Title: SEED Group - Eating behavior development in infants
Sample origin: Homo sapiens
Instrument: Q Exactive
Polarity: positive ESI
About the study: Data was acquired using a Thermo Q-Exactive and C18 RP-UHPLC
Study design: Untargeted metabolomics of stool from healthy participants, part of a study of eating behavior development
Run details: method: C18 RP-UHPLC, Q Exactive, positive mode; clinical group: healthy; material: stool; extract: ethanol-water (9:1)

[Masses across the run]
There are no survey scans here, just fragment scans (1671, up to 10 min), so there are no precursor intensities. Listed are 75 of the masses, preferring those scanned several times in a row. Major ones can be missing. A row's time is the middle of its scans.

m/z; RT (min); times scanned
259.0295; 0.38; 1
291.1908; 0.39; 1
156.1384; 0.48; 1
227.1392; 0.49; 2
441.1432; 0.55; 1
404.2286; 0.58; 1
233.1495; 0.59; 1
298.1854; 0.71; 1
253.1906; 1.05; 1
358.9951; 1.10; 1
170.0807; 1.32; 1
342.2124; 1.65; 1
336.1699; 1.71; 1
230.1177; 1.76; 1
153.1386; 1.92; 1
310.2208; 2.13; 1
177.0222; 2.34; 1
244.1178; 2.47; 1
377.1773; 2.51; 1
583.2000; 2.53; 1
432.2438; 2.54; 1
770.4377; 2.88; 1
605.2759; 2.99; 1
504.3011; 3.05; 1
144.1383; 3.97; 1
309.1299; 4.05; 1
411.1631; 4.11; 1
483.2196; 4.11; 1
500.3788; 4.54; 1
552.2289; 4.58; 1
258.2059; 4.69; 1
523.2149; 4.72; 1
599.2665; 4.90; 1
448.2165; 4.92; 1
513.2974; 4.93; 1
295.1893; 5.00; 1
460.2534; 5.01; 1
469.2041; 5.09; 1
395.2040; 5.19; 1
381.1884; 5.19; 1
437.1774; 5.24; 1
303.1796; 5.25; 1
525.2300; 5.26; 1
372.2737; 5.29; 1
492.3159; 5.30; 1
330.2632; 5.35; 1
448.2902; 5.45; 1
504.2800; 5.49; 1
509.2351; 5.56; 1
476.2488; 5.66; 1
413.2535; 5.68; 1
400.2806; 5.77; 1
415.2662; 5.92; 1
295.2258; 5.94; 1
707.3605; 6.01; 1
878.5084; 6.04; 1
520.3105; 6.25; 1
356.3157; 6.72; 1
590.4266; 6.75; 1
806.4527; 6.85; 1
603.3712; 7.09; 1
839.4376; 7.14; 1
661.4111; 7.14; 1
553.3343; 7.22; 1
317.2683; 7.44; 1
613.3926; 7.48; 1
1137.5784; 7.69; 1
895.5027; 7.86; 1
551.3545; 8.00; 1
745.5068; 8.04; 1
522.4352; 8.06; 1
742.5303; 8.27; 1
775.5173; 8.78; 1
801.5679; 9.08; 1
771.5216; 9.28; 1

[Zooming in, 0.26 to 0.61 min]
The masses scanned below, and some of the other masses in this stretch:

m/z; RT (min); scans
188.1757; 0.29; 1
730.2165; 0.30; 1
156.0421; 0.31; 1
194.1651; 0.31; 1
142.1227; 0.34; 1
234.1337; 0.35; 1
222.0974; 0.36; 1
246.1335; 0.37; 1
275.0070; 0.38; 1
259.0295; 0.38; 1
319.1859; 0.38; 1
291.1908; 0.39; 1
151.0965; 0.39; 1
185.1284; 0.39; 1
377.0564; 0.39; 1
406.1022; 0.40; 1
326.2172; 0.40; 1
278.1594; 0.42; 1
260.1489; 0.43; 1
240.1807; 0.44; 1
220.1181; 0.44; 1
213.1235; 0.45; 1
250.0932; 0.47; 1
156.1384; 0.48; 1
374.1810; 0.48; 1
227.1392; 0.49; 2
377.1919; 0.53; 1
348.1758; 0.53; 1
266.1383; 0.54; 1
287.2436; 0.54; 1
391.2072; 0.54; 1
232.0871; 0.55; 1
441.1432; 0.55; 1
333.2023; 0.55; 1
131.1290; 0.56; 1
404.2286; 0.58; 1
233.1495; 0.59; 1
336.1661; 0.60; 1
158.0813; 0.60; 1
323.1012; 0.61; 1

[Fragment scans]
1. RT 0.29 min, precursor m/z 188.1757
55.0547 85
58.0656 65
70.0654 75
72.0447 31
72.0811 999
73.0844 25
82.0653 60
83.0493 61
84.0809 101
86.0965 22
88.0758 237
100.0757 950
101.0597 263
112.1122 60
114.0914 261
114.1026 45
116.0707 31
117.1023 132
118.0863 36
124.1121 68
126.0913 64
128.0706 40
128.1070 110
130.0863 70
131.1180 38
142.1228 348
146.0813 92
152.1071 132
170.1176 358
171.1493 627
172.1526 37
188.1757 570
Likely formula C9H21N3O ([M+H]+, ion C9H22N3O+). Estimated probability 0.99. Likely class: Carboximidic acids and derivatives.
Assigned peaks:
- 55.0547 C4H7+
- 58.0656 C3H8N+
- 70.0654 C4H8N+
- 72.0811 C4H10N+
- 82.0653 C5H8N+
- 83.0493 C5H7O+
- 84.0809 C5H10N+
- 88.0758 C4H10NO+
- 100.0757 C5H10NO+ (loss of C4H12N2)
- 112.1122 C7H14N+ (loss of C2H8N2O)
- 114.0914 C6H12NO+ (loss of C3H10N2)
- 114.1026 C5H12N3+ (loss of C4H10O)
- 117.1023 C5H13N2O+ (loss of C4H9N)
- 124.1121 C8H14N+
- 128.1070 C7H14NO+ (loss of C2H8N2)
- 142.1228 C8H16NO+ (loss of CH6N2)
- 171.1493 C9H19N2O+ (loss of NH3)
- 188.1757 C9H22N3O+ (precursor)
Candidates for C9H21N3O [M+H]+, with the chance of each:
- 28% N1-Acetylspermidine, CC(=O)NCCCNCCCCN
- 72% something else

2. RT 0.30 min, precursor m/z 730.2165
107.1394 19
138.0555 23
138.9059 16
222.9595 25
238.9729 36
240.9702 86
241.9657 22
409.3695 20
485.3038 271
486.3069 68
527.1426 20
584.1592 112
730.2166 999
Best ion formula, uncertain: C26H45KNO20+. A better scan would help confirm this.

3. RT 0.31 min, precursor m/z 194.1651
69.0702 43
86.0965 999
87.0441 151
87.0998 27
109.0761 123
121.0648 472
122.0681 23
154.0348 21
Best ion formula, uncertain: C11H20N3+. Estimated probability 0.87.
Assigned peaks:
- 69.0702 C5H9+
- 86.0965 C5H12N+
- 109.0761 C6H9N2+ (loss of C5H11N)

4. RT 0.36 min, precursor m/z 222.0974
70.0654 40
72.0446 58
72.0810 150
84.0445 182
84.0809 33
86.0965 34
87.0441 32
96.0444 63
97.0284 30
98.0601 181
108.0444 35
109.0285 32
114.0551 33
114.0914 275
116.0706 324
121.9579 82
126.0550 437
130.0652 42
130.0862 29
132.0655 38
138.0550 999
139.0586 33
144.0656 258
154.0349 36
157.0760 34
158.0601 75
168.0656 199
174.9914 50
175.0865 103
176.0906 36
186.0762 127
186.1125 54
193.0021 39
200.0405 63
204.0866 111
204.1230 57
Likely formula C8H15NO6 ([M+H]+, ion C8H16NO6+). Estimated probability 0.97. Likely class: Organooxygen compounds.
Assigned peaks:
- 72.0446 C3H6NO+
- 72.0810 C4H10N+
- 84.0445 C4H6NO+
- 96.0444 C5H6NO+
- 98.0601 C5H8NO+
- 114.0914 C6H12NO+
- 116.0706 C5H10NO2+
- 126.0550 C6H8NO2+
- 138.0550 C7H8NO2+
- 144.0656 C6H10NO3+ (loss of C2H6O3)
- 168.0656 C8H10NO3+ (loss of 3 H2O)
- 186.0762 C8H12NO4+ (loss of 2 H2O)
- 204.0866 C8H14NO5+ (loss of H2O)

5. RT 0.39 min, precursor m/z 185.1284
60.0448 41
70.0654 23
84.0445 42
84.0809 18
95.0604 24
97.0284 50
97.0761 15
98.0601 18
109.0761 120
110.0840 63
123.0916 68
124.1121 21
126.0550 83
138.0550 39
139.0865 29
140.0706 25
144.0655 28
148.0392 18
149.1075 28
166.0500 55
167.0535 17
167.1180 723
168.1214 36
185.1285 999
Composition C9H17N2O2+; not identified further. Estimated probability 0.98.
Assigned peaks:
- 60.0448 C2H6NO+
- 84.0445 C4H6NO+
- 97.0284 C5H5O2+ (loss of C4H12N2)
- 109.0761 C6H9N2+ (loss of C3H8O2)
- 123.0916 C7H11N2+ (loss of C2H6O2)
- 126.0550 C6H8NO2+ (loss of C3H9N)
- 139.0865 C7H11N2O+ (loss of C2H6O)
- 167.1180 C9H15N2O+ (loss of H2O)
- 185.1285 C9H17N2O2+ (precursor)

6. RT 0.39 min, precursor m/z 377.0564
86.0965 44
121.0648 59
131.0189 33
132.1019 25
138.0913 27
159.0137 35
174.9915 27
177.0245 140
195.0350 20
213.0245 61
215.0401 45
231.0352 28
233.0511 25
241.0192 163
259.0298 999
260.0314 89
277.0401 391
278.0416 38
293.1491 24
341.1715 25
Ion C18H12F3N2O2S+; neutral C18H11F3N2O2S, RDBE 13; structure open.
Assigned peaks:
- 121.0648 C8H9O+

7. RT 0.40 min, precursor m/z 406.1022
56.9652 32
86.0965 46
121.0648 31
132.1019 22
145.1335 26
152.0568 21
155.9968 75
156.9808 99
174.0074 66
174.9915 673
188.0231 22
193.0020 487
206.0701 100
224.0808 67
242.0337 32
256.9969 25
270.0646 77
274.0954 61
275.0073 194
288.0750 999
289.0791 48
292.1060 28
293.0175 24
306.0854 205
Unknown.

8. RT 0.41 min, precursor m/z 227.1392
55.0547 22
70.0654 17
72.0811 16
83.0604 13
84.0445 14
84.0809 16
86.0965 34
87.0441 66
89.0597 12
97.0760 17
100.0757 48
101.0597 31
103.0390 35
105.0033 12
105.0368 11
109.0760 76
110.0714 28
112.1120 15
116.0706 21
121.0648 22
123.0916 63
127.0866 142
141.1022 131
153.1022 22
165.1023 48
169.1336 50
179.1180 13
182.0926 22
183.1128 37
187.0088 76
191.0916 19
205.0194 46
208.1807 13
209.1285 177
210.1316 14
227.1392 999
Best ion formula, uncertain: C11H19N2O3+. Estimated probability 0.81.
Assigned peaks:
- 55.0547 C4H7+
- 70.0654 C4H8N+
- 72.0811 C4H10N+
- 83.0604 C4H7N2+
- 84.0445 C4H6NO+
- 84.0809 C5H10N+
- 86.0965 C5H12N+
- 87.0441 C4H7O2+
- 97.0760 C5H9N2+
- 100.0757 C5H10NO+
- 101.0597 C5H9O2+
- 103.0390 C4H7O3+
- 109.0760 C6H9N2+
- 112.1120 C7H14N+
- 116.0706 C5H10NO2+
- 121.0648 C8H9O+
- 123.0916 C7H11N2+
- 127.0866 C6H11N2O+
- 141.1022 C7H13N2O+ (loss of C4H6O2)
- 153.1022 C8H13N2O+ (loss of C3H6O2)
- 165.1023 C9H13N2O+ (loss of C2H6O2)
- 169.1336 C9H17N2O+ (loss of C2H2O2)
- 179.1180 C10H15N2O+ (loss of CH4O2)
- 183.1128 C9H15N2O2+ (loss of C2H4O)
- 209.1285 C11H17N2O2+ (loss of H2O)
- 227.1392 C11H19N2O3+ (precursor)

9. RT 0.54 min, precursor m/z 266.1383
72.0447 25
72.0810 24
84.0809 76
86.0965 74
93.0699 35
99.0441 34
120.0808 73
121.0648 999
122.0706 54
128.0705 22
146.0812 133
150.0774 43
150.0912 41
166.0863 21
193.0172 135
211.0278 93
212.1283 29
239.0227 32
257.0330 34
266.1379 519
Best ion formula, uncertain: C14H20NO4+. Estimated probability 0.63.
Assigned peaks:
- 84.0809 C5H10N+
- 86.0965 C5H12N+
- 120.0808 C8H10N+
- 121.0648 C8H9O+
- 146.0812 C6H12NO3+
- 150.0912 C9H12NO+
- 266.1379 C14H20NO4+ (precursor)

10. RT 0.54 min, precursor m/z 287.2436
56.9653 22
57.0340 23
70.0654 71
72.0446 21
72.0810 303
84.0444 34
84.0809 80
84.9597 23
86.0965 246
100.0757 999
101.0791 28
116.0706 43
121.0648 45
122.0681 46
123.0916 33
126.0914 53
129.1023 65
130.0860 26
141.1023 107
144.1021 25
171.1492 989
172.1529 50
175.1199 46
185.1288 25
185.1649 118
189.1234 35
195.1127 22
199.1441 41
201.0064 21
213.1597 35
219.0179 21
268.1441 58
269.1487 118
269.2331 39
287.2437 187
Tentatively N1,N12-Diacetylspermine, CC(=O)NCCCNCCCCNCCCNC(C)=O (C14H30N4O2, [M+H]+). Estimated probability 0.70. Likely class: Carboximidic acids and derivatives.
Assigned peaks:
- 70.0654 C4H8N+
- 72.0810 C4H10N+
- 84.0809 C5H10N+
- 86.0965 C5H12N+
- 100.0757 C5H10NO+
- 116.0706 C5H10NO2+
- 121.0648 C8H9O+
- 126.0914 C7H12NO+
- 129.1023 C6H13N2O+
- 141.1023 C7H13N2O+
- 171.1492 C9H19N2O+
- 175.1199 C6H15N4O2+
- 185.1649 C10H21N2O+
- 199.1441 C10H19N2O2+ (loss of C4H12N2)
- 287.2437 C14H31N4O2+ (precursor)
Candidates for C14H30N4O2 [M+H]+, with the chance of each:
- 70% N1,N12-Diacetylspermine, CC(=O)NCCCNCCCCNCCCNC(C)=O
- 30% something else

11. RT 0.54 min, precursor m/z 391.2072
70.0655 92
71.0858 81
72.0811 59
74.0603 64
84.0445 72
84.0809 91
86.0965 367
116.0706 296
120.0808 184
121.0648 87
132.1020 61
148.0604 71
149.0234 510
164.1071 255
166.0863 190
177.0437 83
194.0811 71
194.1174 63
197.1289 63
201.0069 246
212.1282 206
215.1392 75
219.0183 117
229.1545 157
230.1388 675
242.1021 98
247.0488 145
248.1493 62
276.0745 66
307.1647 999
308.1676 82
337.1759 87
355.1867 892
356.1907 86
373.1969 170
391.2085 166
Likely formula C17H30N2O8 ([M+H]+, ion C17H31N2O8+). Estimated probability 0.89. Likely class: Carboxylic acids and derivatives. A better scan would help confirm this.
Assigned peaks:
- 70.0655 C4H8N+
- 71.0858 C5H11+
- 72.0811 C4H10N+
- 74.0603 C3H8NO+
- 84.0445 C4H6NO+
- 84.0809 C5H10N+
- 86.0965 C5H12N+
- 116.0706 C5H10NO2+
- 120.0808 C8H10N+
- 121.0648 C8H9O+
- 132.1020 C6H14NO2+
- 148.0604 C5H10NO4+
- 149.0234 C8H5O3+
- 164.1071 C10H14NO+
- 166.0863 C9H12NO2+
- 194.0811 C10H12NO3+
- 194.1174 C11H16NO2+
- 197.1289 C10H17N2O2+
- 212.1282 C11H18NO3+
- 215.1392 C10H19N2O3+
- 229.1545 C11H21N2O3+
- 230.1388 C11H20NO4+
- 242.1021 C11H16NO5+
- 248.1493 C11H22NO5+
- 307.1647 C16H23N2O4+
- 337.1759 C17H25N2O5+ (loss of 3 H2O)
- 355.1867 C17H27N2O6+ (loss of 2 H2O)
- 373.1969 C17H29N2O7+ (loss of H2O)
- 391.2085 C17H31N2O8+ (precursor)

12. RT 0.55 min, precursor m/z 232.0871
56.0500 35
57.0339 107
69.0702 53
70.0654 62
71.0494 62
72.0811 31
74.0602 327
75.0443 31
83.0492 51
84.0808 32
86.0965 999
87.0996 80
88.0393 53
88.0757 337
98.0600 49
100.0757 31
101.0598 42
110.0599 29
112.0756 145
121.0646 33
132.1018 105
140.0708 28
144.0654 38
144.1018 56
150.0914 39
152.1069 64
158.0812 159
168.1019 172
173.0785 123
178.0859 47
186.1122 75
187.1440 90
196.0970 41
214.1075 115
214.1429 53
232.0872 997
Fragments with one fitting formula: 158.0812 C7H12NO3+, 152.1069 C9H14NO+, 57.0339 C3H5O+.

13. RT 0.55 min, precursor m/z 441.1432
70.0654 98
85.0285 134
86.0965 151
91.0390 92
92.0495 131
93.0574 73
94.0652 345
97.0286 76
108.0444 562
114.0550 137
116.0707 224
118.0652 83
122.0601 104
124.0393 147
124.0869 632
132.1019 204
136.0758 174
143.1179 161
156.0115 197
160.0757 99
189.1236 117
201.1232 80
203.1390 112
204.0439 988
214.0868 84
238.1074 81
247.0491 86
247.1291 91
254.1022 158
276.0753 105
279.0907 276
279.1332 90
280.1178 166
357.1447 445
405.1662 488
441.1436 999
Tentatively Cc1cc(C)nc(NS(=O)(=O)c2ccc(NC3OC(CO)C(O)C(O)C3O)cc2)n1 (C18H24N4O7S, [M+H]+). Estimated probability 0.68.
Assigned peaks:
- 70.0654 C4H8N+
- 85.0285 C4H5O2+
- 86.0965 C5H12N+
- 91.0390 C3H7O3+
- 92.0495 C6H6N+
- 94.0652 C6H8N+
- 97.0286 C5H5O2+
- 108.0444 C6H6NO+
- 114.0550 C5H8NO2+
- 116.0707 C5H10NO2+
- 118.0652 C8H8N+
- 122.0601 C7H8NO+
- 124.0393 C6H6NO2+
- 124.0869 C6H10N3+
- 132.1019 C6H14NO2+
- 136.0758 C8H10NO+
- 143.1179 C7H15N2O+
- 156.0115 C6H6NO2S+
- 160.0757 C10H10NO+
- 189.1236 C8H17N2O3+
- 201.1232 C9H17N2O3+
- 203.1390 C9H19N2O3+
- 214.0868 C13H12NO2+
- 238.1074 C12H16NO4+
- 247.1291 C10H19N2O5+
- 254.1022 C12H16NO5+
- 276.0753 C13H12N2O5+•
- 279.0907 C12H15N4O2S+
- 279.1332 C14H19N2O4+
- 280.1178 C14H18NO5+
- 441.1436 C18H25N4O7S+ (precursor)
Candidates for C18H24N4O7S [M+H]+, with the chance of each:
- 68% Cc1cc(C)nc(NS(=O)(=O)c2ccc(NC3OC(CO)C(O)C(O)C3O)cc2)n1
- 32% something else

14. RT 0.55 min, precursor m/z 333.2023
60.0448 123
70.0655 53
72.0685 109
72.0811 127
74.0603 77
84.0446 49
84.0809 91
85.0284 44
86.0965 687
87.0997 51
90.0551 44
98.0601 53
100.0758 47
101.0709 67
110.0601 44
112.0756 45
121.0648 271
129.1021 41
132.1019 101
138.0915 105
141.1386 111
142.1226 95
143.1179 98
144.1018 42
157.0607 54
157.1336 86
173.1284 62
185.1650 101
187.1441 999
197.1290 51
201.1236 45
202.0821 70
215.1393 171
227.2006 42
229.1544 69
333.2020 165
Precursor loses C6H10O4 to 187.1441. Fragments with one fitting formula: 157.1336 C8H17N2O+, 157.0607 C6H9N2O3+, 143.1179 C7H15N2O+, 142.1226 C8H16NO+, 141.1386 C8H17N2+, 138.0915 C8H12NO+, 132.1019 C6H14NO2+, 121.0648 C8H9O+, 101.0709 C4H9N2O+, 98.0601 C5H8NO+, 86.0965 C5H12N+, 84.0809 C5H10N+, 74.0603 C3H8NO+, 72.0811 C4H10N+, 70.0655 C4H8N+, 60.0448 C2H6NO+. Formula candidates: C15H29N2O6+ 0.30.

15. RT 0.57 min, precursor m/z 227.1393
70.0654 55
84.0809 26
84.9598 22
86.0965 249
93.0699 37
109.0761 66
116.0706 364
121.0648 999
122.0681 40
Best ion formula, uncertain: C11H19N2O3+. Estimated probability 0.61.
Assigned peaks:
- 70.0654 C4H8N+
- 86.0965 C5H12N+
- 109.0761 C6H9N2+
- 116.0706 C5H10NO2+
- 121.0648 C8H9O+

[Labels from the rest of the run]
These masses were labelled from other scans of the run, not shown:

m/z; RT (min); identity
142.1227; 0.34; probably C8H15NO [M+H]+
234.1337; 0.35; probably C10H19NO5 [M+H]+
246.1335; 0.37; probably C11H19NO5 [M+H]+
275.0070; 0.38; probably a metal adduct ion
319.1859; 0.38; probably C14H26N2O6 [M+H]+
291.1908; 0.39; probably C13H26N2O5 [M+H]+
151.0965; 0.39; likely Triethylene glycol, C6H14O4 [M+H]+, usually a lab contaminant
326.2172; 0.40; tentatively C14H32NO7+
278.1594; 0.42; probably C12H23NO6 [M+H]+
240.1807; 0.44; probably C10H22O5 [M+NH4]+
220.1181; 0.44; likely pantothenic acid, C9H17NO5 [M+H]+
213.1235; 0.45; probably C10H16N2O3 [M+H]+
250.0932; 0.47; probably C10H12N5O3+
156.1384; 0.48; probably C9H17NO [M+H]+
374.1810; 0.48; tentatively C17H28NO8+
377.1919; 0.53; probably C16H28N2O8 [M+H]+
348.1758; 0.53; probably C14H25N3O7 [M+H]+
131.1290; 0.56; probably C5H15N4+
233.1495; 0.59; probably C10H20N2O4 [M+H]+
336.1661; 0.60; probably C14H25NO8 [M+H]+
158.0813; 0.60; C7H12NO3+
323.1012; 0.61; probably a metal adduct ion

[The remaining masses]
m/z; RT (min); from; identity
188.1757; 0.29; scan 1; probably C9H21N3O [M+H]+
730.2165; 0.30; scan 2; tentatively C26H45KNO20+
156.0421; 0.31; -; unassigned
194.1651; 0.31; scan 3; tentatively C11H20N3+
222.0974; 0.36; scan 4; probably C8H15NO6 [M+H]+
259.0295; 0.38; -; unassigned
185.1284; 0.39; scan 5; C9H17N2O2+
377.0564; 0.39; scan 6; C18H12F3N2O2S+
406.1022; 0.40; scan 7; unassigned
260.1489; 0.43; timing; probably [M+H-H2O]+ of the molecule that gives 278.1594 (C12H23NO6)
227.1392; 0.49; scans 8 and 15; tentatively C11H19N2O3+
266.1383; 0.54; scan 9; tentatively C14H20NO4+
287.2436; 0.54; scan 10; tentatively N1,N12-Diacetylspermine, C14H30N4O2 [M+H]+
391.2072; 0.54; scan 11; probably C17H30N2O8 [M+H]+
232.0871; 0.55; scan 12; unassigned
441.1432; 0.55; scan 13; tentatively Cc1cc(C)nc(NS(=O)(=O)c2ccc(NC3OC(CO)C(O)C(O)C3O)cc2)n1, C18H24N4O7S [M+H]+
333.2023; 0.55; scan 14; unassigned
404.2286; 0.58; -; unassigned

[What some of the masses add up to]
- At 0.42 min, 2 masses probably come from one molecule, C12H23NO6: 278.1594 [M+H]+ and 260.1489 [M+H-H2O]+.